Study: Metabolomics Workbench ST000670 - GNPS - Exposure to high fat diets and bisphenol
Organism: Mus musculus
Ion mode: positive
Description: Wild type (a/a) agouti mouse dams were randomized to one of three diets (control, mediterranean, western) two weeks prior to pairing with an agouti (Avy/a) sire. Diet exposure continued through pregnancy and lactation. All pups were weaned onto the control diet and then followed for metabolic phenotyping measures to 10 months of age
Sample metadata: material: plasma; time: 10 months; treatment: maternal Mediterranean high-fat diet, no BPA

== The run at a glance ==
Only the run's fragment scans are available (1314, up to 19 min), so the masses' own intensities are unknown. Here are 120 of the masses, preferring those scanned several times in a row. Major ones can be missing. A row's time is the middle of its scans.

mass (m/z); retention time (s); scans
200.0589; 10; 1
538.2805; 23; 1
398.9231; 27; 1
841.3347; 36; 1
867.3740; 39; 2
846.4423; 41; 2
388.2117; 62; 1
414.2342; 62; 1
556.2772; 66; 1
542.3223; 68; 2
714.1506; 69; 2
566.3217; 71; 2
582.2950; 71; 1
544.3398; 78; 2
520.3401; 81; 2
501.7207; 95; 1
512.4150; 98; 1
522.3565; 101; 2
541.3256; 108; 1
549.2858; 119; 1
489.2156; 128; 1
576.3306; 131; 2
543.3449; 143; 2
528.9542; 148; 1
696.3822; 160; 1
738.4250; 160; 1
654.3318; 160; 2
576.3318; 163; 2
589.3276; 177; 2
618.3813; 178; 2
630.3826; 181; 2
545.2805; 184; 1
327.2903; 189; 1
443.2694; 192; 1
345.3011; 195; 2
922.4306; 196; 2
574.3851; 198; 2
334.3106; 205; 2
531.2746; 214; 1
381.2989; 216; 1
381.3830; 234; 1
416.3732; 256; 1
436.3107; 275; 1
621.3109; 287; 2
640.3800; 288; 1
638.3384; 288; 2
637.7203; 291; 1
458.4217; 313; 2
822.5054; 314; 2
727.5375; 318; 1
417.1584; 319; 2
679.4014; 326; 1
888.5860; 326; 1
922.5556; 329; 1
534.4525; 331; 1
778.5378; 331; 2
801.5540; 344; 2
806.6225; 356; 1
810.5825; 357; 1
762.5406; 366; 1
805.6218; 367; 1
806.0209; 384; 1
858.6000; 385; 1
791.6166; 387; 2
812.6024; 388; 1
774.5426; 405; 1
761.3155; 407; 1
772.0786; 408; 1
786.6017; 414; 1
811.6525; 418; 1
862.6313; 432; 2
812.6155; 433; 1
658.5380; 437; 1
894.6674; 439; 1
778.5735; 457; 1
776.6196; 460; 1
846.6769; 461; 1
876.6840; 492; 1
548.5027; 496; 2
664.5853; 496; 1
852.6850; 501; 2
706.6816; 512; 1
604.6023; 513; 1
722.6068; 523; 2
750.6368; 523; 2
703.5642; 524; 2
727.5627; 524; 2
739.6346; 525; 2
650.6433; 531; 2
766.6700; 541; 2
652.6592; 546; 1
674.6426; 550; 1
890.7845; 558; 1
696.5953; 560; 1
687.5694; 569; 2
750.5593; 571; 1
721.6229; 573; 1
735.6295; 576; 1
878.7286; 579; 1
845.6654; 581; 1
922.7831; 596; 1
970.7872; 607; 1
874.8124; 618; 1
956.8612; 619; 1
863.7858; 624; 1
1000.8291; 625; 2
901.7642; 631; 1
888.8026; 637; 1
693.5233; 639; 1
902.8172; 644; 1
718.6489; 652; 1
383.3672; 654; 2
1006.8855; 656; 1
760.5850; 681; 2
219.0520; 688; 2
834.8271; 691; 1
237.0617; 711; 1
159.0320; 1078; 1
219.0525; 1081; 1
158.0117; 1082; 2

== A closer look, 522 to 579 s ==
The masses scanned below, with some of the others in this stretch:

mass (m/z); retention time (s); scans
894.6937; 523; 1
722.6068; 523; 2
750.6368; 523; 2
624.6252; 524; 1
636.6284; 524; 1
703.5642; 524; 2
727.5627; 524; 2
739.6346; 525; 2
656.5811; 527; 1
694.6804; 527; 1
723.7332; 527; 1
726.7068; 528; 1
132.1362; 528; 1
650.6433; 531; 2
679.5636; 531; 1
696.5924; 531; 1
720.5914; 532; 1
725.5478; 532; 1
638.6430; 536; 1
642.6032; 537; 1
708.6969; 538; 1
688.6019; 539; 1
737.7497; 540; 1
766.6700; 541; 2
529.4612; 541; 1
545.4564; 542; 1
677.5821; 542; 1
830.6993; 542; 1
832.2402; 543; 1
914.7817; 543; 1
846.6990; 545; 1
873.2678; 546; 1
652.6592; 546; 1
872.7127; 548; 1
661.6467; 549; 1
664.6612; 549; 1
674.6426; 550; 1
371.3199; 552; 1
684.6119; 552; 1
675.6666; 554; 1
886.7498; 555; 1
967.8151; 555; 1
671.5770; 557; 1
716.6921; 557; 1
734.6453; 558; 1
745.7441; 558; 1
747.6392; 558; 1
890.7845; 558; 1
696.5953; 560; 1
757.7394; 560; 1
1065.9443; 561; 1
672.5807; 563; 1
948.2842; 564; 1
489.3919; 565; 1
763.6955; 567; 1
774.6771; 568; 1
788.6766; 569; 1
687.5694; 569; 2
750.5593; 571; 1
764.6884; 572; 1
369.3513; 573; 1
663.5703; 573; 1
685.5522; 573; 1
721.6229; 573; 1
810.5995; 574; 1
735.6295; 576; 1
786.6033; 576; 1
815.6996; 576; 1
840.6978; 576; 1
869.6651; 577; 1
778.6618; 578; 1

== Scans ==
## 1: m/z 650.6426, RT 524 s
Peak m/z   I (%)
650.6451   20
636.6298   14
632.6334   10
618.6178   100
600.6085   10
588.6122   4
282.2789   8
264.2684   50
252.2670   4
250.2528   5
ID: Cer 18:1;O2/24:0, C42H83NO3, [M+H]+; ceramide by its class-specific fragments.
Annotated peaks:
650.6451 C42H84NO3+ precursor
636.6298 C41H82NO3+ loss of CH2
632.6334 C42H82NO2+ loss of H2O
618.6178 C41H80NO2+ loss of CH4O
600.6085 C41H78NO+
282.2789 C18H36NO+
264.2684 C18H34N+
252.2670 C17H34N+
250.2528 C17H32N+

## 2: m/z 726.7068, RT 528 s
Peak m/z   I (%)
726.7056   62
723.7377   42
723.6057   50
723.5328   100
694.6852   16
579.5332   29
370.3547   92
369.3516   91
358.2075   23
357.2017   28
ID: Tentative composition C49H92NO2+. This scan alone may not settle the call.

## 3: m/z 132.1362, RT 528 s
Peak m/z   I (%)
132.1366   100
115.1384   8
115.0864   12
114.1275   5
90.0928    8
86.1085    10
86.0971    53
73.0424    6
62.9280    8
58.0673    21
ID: Fragments with one fitting formula: 114.1275 C7H16N+, 86.0971 C5H12N+.

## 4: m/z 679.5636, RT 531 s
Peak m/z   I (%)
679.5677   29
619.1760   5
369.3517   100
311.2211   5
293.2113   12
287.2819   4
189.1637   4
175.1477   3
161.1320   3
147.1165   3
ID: Ion formula C45H75O4+; adduct and structure open. Class: Steroids and steroid derivatives.
Annotated peaks:
679.5677 C45H75O4+ precursor
369.3517 C27H45+
311.2211 C18H31O4+
293.2113 C18H29O3+

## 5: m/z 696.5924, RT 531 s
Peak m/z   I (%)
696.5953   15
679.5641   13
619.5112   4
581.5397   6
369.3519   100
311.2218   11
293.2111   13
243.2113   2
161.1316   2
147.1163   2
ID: Ion C45H78NO4+, likely [M+NH4]+ of C45H74O4; structure open. Class: Steroids and steroid derivatives.
Annotated peaks:
696.5953 C45H78NO4+ precursor
679.5641 C45H75O4+ loss of NH3
369.3519 C27H45+
311.2218 C18H31O4+
293.2111 C18H29O3+

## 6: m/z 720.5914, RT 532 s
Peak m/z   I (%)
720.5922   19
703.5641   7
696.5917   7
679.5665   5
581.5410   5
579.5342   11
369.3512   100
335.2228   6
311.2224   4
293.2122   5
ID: [M+NH4]+ of C47H74O4; best candidate, uncertain: CCCCCC(O)C=CC1C(=O)C=CC1CC=CCCCC(=O)OC1CCC2(C)C(=CCC3C2CCC2(C)C(C(C)CCCC(C)C)CCC32)C1. Class: Steroids and steroid derivatives.
Annotated peaks:
720.5922 C47H78NO4+ precursor
703.5641 C47H75O4+ loss of NH3
679.5665 C45H75O4+ loss of C2H3N
579.5342 C37H71O4+
369.3512 C27H45+
335.2228 C20H31O4+
311.2224 C18H31O4+
293.2122 C18H29O3+
Ranked candidates for C47H74O4 [M+NH4]+:
CCCCCC(O)C=CC1C(=O)C=CC1CC=CCCCC(=O)OC1CCC2(C)C(=CCC3C2CCC2(C)C(C(C)CCCC(C)C)CCC32)C1: 60%
none of these: 40%

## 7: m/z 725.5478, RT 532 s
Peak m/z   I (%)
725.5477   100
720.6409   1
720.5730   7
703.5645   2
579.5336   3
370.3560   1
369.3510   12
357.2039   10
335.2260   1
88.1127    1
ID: Elutes with scan 6, and the two masses fit one molecule, C47H74O4, as [M+NH4]+ there and [M+Na]+ here. [M+Na]+ of C47H74O4; best candidate, uncertain: CCCCCC(O)C=CC1C(=O)C=CC1CC=CCCCC(=O)OC1CCC2(C)C(=CCC3C2CCC2(C)C(C(C)CCCC(C)C)CCC32)C1. Class: Steroids and steroid derivatives. Another ion of the same compound would help confirm this.

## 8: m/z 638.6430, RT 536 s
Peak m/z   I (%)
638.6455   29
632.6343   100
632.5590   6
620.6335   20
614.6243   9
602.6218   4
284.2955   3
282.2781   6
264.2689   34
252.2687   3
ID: Ion formula C41H84NO3+; adduct and structure open. Some main peaks are unassigned, so the spectrum may be mixed.

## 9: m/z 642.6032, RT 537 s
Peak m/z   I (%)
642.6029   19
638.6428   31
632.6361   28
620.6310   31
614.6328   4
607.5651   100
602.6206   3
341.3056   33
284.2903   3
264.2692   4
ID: [M+NH4]+ of DG 18:0_18:0, C39H76O5 (rule-based lipid annotation). The spectrum gives chain length, not branching or attachment site.
Annotated peaks:
642.6029 C39H80NO5+ precursor
607.5651 C39H75O4+ loss of H2O + NH3
341.3056 C21H41O3+

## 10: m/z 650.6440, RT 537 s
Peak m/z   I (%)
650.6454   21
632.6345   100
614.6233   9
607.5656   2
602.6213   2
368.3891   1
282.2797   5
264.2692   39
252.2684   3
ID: Fragments are those of a ceramide. Mass fits Cer 18:1;O2/24:0, C42H83NO3, as [M+H]+.
Annotated peaks:
650.6454 C42H84NO3+ precursor
632.6345 C42H82NO2+ loss of H2O
614.6233 C42H80NO+ loss of 2 H2O
282.2797 C18H36NO+
264.2692 C18H34N+

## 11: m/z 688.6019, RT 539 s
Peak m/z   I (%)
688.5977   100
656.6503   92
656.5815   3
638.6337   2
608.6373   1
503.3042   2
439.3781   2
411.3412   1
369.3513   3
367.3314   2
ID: Ion formula C42H83KNO3+; adduct and structure open. Another ion of the same compound would help confirm this.

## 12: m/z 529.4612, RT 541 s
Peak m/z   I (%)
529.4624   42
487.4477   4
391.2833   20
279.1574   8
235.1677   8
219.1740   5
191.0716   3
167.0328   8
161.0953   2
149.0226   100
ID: [M+H]+ of C35H60O3; a weak lead is CCCCCCCCCCCCCCCCCCOC(=O)C=Cc1cc(C(C)(C)C)c(O)c(C(C)(C)C)c1 or something close to it.
Annotated peaks:
529.4624 C35H61O3+ precursor
487.4477 C33H59O2+ loss of C2H2O
235.1677 C15H23O2+
219.1740 C15H23O+
149.0226 C8H5O3+

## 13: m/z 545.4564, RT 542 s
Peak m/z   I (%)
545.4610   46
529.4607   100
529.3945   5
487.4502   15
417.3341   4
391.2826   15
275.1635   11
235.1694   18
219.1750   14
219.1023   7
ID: Tentative composition C35H61O4+.

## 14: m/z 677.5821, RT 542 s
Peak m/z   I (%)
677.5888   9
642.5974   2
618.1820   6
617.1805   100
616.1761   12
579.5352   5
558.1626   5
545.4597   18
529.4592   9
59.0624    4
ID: Tentative composition C41H77N2O5+. Another ion of the same compound would help confirm this. Some main peaks are unassigned, so the spectrum may be mixed.

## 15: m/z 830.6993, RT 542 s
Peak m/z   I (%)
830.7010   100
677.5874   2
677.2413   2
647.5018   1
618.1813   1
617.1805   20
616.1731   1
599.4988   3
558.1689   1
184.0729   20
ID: ether phosphatidylcholine; PC O-40:1; C48H96NO7P; [M+H]+.
Annotated peaks:
830.7010 C48H97NO7P+ precursor
677.5874 C39H82O6P+
647.5018 C36H72O7P+
184.0729 C5H15NO4P+

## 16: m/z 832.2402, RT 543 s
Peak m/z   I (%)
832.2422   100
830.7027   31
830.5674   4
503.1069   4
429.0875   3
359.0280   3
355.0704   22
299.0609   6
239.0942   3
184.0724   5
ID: Reads as siloxane background ion. This scan alone may not settle the call.

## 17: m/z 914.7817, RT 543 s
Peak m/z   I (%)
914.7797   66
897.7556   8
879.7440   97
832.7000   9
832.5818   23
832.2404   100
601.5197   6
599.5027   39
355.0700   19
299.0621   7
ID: Tentative composition C57H104NO7+. This scan alone may not settle the call.

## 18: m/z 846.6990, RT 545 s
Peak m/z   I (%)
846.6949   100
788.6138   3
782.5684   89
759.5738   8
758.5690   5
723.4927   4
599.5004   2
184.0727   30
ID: Ion formula C48H97NO8P+; adduct and structure open. This scan alone may not settle the call.

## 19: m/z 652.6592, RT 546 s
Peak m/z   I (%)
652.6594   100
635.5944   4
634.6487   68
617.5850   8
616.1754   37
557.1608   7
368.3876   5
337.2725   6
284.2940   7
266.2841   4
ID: Tentatively the lipid Cer 42:0;O2 (C42H85NO3, [M+H]+).
Annotated peaks:
652.6594 C42H86NO3+ precursor
634.6487 C42H84NO2+ loss of H2O
368.3876 C24H50NO+
284.2940 C18H38NO+
266.2841 C18H36N+

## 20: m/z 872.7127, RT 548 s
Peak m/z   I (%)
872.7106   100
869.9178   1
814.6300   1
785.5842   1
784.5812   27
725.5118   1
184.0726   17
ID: [M+H]+ of PC 42:1, C50H98NO8P (rule-based lipid annotation).
Annotated peaks:
872.7106 C50H99NO8P+ precursor
184.0726 C5H15NO4P+

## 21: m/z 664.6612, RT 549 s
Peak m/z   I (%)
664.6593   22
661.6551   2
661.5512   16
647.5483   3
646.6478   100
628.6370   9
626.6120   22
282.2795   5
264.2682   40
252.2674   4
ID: Level 3: Cer 18:1;O2/25:0 | C43H85NO3 | [M+H]+.
Annotated peaks:
664.6593 C43H86NO3+ precursor
646.6478 C43H84NO2+ loss of H2O
628.6370 C43H82NO+ loss of 2 H2O
282.2795 C18H36NO+
264.2682 C18H34N+

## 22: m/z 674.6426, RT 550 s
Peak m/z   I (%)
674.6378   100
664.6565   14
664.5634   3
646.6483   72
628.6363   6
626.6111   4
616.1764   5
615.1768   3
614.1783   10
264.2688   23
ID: Elutes with scan 19, and together they fit one molecule, C42H85NO3, as [M+H]+ there and [M+Na]+ here. Probably Cer 42:0;O2, C42H85NO3, as [M+Na]+. Another ion of the same compound would help confirm this.
Annotated peaks:
674.6378 C42H85NNaO3+ precursor
646.6483 C41H85NNaO2+ loss of CO
628.6363 C41H83NNaO+ loss of CH2O2
264.2688 C18H34N+

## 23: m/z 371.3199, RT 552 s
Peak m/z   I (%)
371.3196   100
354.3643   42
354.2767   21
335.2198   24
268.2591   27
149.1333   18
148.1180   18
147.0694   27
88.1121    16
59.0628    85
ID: Fragments with one fitting formula: 149.1333 C11H17+, 88.1121 C5H14N+.

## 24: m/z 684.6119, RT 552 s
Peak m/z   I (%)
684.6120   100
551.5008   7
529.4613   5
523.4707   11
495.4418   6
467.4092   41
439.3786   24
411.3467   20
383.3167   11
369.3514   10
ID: Level 3: TG 38:0 | C41H78O6 | [M+NH4]+.
Annotated peaks:
684.6120 C41H82NO6+ precursor
551.5008 C35H67O4+
523.4707 C33H63O4+
495.4418 C31H59O4+
467.4092 C29H55O4+
439.3786 C27H51O4+
411.3467 C25H47O4+
383.3167 C23H43O4+
369.3514 C27H45+

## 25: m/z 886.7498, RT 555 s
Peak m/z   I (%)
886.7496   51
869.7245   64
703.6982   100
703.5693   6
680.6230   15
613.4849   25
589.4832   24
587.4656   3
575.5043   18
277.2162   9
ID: Tentative composition C55H100NO7+.
Annotated peaks:
886.7496 C55H100NO7+ precursor
869.7245 C55H97O7+ loss of NH3
703.6982 C47H91O3+
613.4849 C39H65O5+
589.4832 C37H65O5+
575.5043 C37H67O4+
277.2162 C18H29O2+

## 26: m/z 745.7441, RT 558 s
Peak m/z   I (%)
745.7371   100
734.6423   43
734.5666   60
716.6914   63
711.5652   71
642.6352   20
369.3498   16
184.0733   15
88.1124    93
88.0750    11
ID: Fragments with one fitting formula: 88.1124 C5H14N+, 88.0750 C4H10NO+.

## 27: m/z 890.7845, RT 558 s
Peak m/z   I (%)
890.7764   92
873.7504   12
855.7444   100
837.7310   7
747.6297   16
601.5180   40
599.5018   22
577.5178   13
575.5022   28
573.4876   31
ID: Ion C55H104NO7+, likely [M+NH4]+ of C55H100O7; structure open. Class: Glycerolipids.
Annotated peaks:
890.7764 C55H104NO7+ precursor
873.7504 C55H101O7+ loss of NH3
855.7444 C55H99O6+ loss of H2O + NH3
837.7310 C55H97O5+ loss of 2 H2O + NH3
601.5180 C39H69O4+
577.5178 C37H69O4+
575.5022 C37H67O4+
573.4876 C37H65O4+

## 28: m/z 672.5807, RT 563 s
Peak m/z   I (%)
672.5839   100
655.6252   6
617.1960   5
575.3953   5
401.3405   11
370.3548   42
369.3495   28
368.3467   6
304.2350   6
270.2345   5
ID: Tentative composition C47H75O2+. The selected precursor is its M+1 isotope peak.

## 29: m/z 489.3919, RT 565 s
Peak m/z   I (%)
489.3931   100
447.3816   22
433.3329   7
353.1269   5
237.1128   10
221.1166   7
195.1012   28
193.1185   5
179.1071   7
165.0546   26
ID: Tentative composition C31H53O4+.
Annotated peaks:
489.3931 C31H53O4+ precursor
447.3816 C29H51O3+ loss of C2H2O
433.3329 C27H45O4+ loss of C4H8
237.1128 C13H17O4+
221.1166 C13H17O3+
195.1012 C11H15O3+
179.1071 C11H15O2+
165.0546 C9H9O3+

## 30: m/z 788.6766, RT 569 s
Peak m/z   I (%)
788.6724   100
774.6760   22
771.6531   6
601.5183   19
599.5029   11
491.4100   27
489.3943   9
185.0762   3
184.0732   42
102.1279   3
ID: Lipid: TG 46:4 (C49H86O6, [M+NH4]+). Only the total of carbons and double bonds is known.
Annotated peaks:
788.6724 C49H90NO6+ precursor
771.6531 C49H87O6+ loss of NH3
601.5183 C39H69O4+
599.5029 C39H67O4+
491.4100 C31H55O4+
489.3943 C31H53O4+
102.1279 C6H16N+

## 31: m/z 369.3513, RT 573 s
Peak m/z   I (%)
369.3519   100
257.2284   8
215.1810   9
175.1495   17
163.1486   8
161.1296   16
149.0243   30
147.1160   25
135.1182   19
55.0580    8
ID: Ion formula C27H45+; adduct and structure open. This scan alone may not settle the call.

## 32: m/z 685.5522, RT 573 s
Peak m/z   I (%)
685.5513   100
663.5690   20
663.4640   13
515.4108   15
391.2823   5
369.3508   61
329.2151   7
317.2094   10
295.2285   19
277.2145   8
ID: [M+Na]+ of C45H74O3; a weak lead is CCCc1oc(CCCCCCCCC(=O)OC2CCC3(C)C(=CCC4C3CCC3(C)C(C(C)CCCC(C)C)CCC43)C2)c(C)c1C or something close to it. Class: Steroids and steroid derivatives. Another ion of the same compound would help confirm this.

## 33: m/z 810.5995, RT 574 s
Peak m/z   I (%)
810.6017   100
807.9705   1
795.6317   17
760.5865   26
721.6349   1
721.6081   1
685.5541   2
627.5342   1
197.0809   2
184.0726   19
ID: Ion C46H85NO8P+, likely [M+H]+ of C46H84NO8P; structure open. Class: Glycerophospholipids.
Annotated peaks:
810.6017 C46H85NO8P+ precursor
760.5865 C42H83NO8P+ loss of C4H2
685.5541 C40H78O6P+
197.0809 C10H13O4+
184.0726 C5H15NO4P+

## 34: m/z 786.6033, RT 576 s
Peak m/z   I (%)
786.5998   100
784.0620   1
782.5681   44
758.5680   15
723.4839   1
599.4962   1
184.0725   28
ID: Fragments are those of a phosphatidylcholine. Mass fits PC 36:2, C44H84NO8P, as [M+H]+.
Annotated peaks:
786.5998 C44H85NO8P+ precursor
758.5680 C42H81NO8P+ loss of C2H4
184.0725 C5H15NO4P+

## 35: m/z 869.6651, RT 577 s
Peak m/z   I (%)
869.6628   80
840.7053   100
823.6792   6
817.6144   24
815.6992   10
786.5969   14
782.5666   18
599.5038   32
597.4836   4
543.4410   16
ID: Tentative composition C55H90NaO6+. Another ion of the same compound would help confirm this.

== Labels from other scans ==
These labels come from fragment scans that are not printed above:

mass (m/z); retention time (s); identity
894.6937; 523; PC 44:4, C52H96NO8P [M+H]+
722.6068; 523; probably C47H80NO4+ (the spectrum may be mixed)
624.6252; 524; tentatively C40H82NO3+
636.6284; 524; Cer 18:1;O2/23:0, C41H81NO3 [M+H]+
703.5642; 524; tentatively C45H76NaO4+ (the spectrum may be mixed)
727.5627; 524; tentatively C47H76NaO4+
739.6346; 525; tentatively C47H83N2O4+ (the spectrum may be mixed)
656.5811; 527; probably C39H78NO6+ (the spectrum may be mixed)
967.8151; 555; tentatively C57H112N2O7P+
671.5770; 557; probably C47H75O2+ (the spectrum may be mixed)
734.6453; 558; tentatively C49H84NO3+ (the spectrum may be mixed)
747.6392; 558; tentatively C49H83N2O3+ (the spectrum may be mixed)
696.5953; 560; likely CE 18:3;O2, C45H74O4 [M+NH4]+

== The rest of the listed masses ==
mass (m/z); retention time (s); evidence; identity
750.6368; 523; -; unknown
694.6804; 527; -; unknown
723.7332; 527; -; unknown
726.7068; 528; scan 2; tentatively C49H92NO2+
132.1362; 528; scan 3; unknown
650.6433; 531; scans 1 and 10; Cer 18:1;O2/24:0, C42H83NO3 [M+H]+
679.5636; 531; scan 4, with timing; probably [M+H]+ of the molecule that gives 696.5924 (C45H74O4)
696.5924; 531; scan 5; probably C45H74O4 [M+NH4]+
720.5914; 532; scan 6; tentatively CCCCCC(O)C=CC1C(=O)C=CC1CC=CCCCC(=O)OC1CCC2(C)C(=CCC3C2CCC2(C)C(C(C)CCCC(C)C)CCC32)C1, C47H74O4 [M+NH4]+
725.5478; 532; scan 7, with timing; probably [M+Na]+ of the molecule that gives 720.5914 (C47H74O4)
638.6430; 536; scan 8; probably C41H84NO3+ (the spectrum may be mixed)
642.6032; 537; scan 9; DG 18:0_18:0, C39H76O5 [M+NH4]+
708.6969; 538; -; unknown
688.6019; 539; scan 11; probably C42H83KNO3+
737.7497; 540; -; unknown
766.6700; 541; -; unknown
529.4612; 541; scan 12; tentatively CCCCCCCCCCCCCCCCCCOC(=O)C=Cc1cc(C(C)(C)C)c(O)c(C(C)(C)C)c1 or an isomer, C35H60O3 [M+H]+, usually a lab contaminant
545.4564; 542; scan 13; tentatively C35H61O4+
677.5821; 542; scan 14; tentatively C41H77N2O5+ (the spectrum may be mixed)
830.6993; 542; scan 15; PC O-40:1, C48H96NO7P [M+H]+
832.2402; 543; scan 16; probably a siloxane background ion
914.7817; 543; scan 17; tentatively C57H104NO7+
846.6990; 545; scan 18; probably C48H97NO8P+
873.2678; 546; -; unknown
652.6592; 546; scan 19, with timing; probably [M+H]+ of the molecule that gives 674.6426 (likely Cer 42:0;O2)
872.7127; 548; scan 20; PC 42:1, C50H98NO8P [M+H]+
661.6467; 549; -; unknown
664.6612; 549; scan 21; Cer 18:1;O2/25:0, C43H85NO3 [M+H]+
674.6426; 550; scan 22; likely Cer 42:0;O2, C42H85NO3 [M+Na]+
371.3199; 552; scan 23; unknown
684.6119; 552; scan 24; TG 38:0, C41H78O6 [M+NH4]+
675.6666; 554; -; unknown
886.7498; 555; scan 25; tentatively C55H100NO7+
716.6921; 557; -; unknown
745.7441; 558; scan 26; unknown
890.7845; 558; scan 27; probably C55H100O7 [M+NH4]+
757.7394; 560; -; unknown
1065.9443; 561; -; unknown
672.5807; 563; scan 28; perhaps an isotope peak of C47H75O2+
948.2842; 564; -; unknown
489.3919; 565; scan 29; tentatively C31H53O4+
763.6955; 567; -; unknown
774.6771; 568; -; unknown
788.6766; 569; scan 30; TG 46:4, C49H86O6 [M+NH4]+
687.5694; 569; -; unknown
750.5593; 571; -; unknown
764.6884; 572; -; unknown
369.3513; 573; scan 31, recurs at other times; probably C27H45+ (perhaps background, or a peak's tail)
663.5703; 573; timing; probably [M+H]+ of the molecule that gives 685.5522 (C45H74O3)
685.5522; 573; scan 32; tentatively CCCc1oc(CCCCCCCCC(=O)OC2CCC3(C)C(=CCC4C3CCC3(C)C(C(C)CCCC(C)C)CCC43)C2)c(C)c1C or an isomer, C45H74O3 [M+Na]+
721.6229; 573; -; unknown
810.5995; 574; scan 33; probably C46H84NO8P [M+H]+
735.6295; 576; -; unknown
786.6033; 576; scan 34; PC 36:2, C44H84NO8P [M+H]+
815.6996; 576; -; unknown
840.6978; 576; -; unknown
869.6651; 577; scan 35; tentatively C55H90NaO6+
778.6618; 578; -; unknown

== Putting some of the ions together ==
- At 531 s, 2 masses probably come from one molecule, C45H74O4: 696.5924 [M+NH4]+ and 679.5636 [M+H]+.
- At 532 s, 2 masses probably come from one molecule, tentatively CCCCCC(O)C=CC1C(=O)C=CC1CC=CCCCC(=O)OC1CCC2(C)C(=CCC3C2CCC2(C)C(C(C)CCCC(C)C)CCC32)C1 (C47H74O4): 720.5914 [M+NH4]+ and 725.5478 [M+Na]+.
- At 550 s, 2 masses probably come from one molecule, likely Cer 42:0;O2 (C42H85NO3): 674.6426 [M+Na]+ and 652.6592 [M+H]+.
- At 573 s, 2 masses probably come from one molecule, tentatively CCCc1oc(CCCCCCCCC(=O)OC2CCC3(C)C(=CCC4C3CCC3(C)C(C(C)CCCC(C)C)CCC43)C2)c(C)c1C or an isomer (C45H74O3): 685.5522 [M+Na]+ and 663.5703 [M+H]+.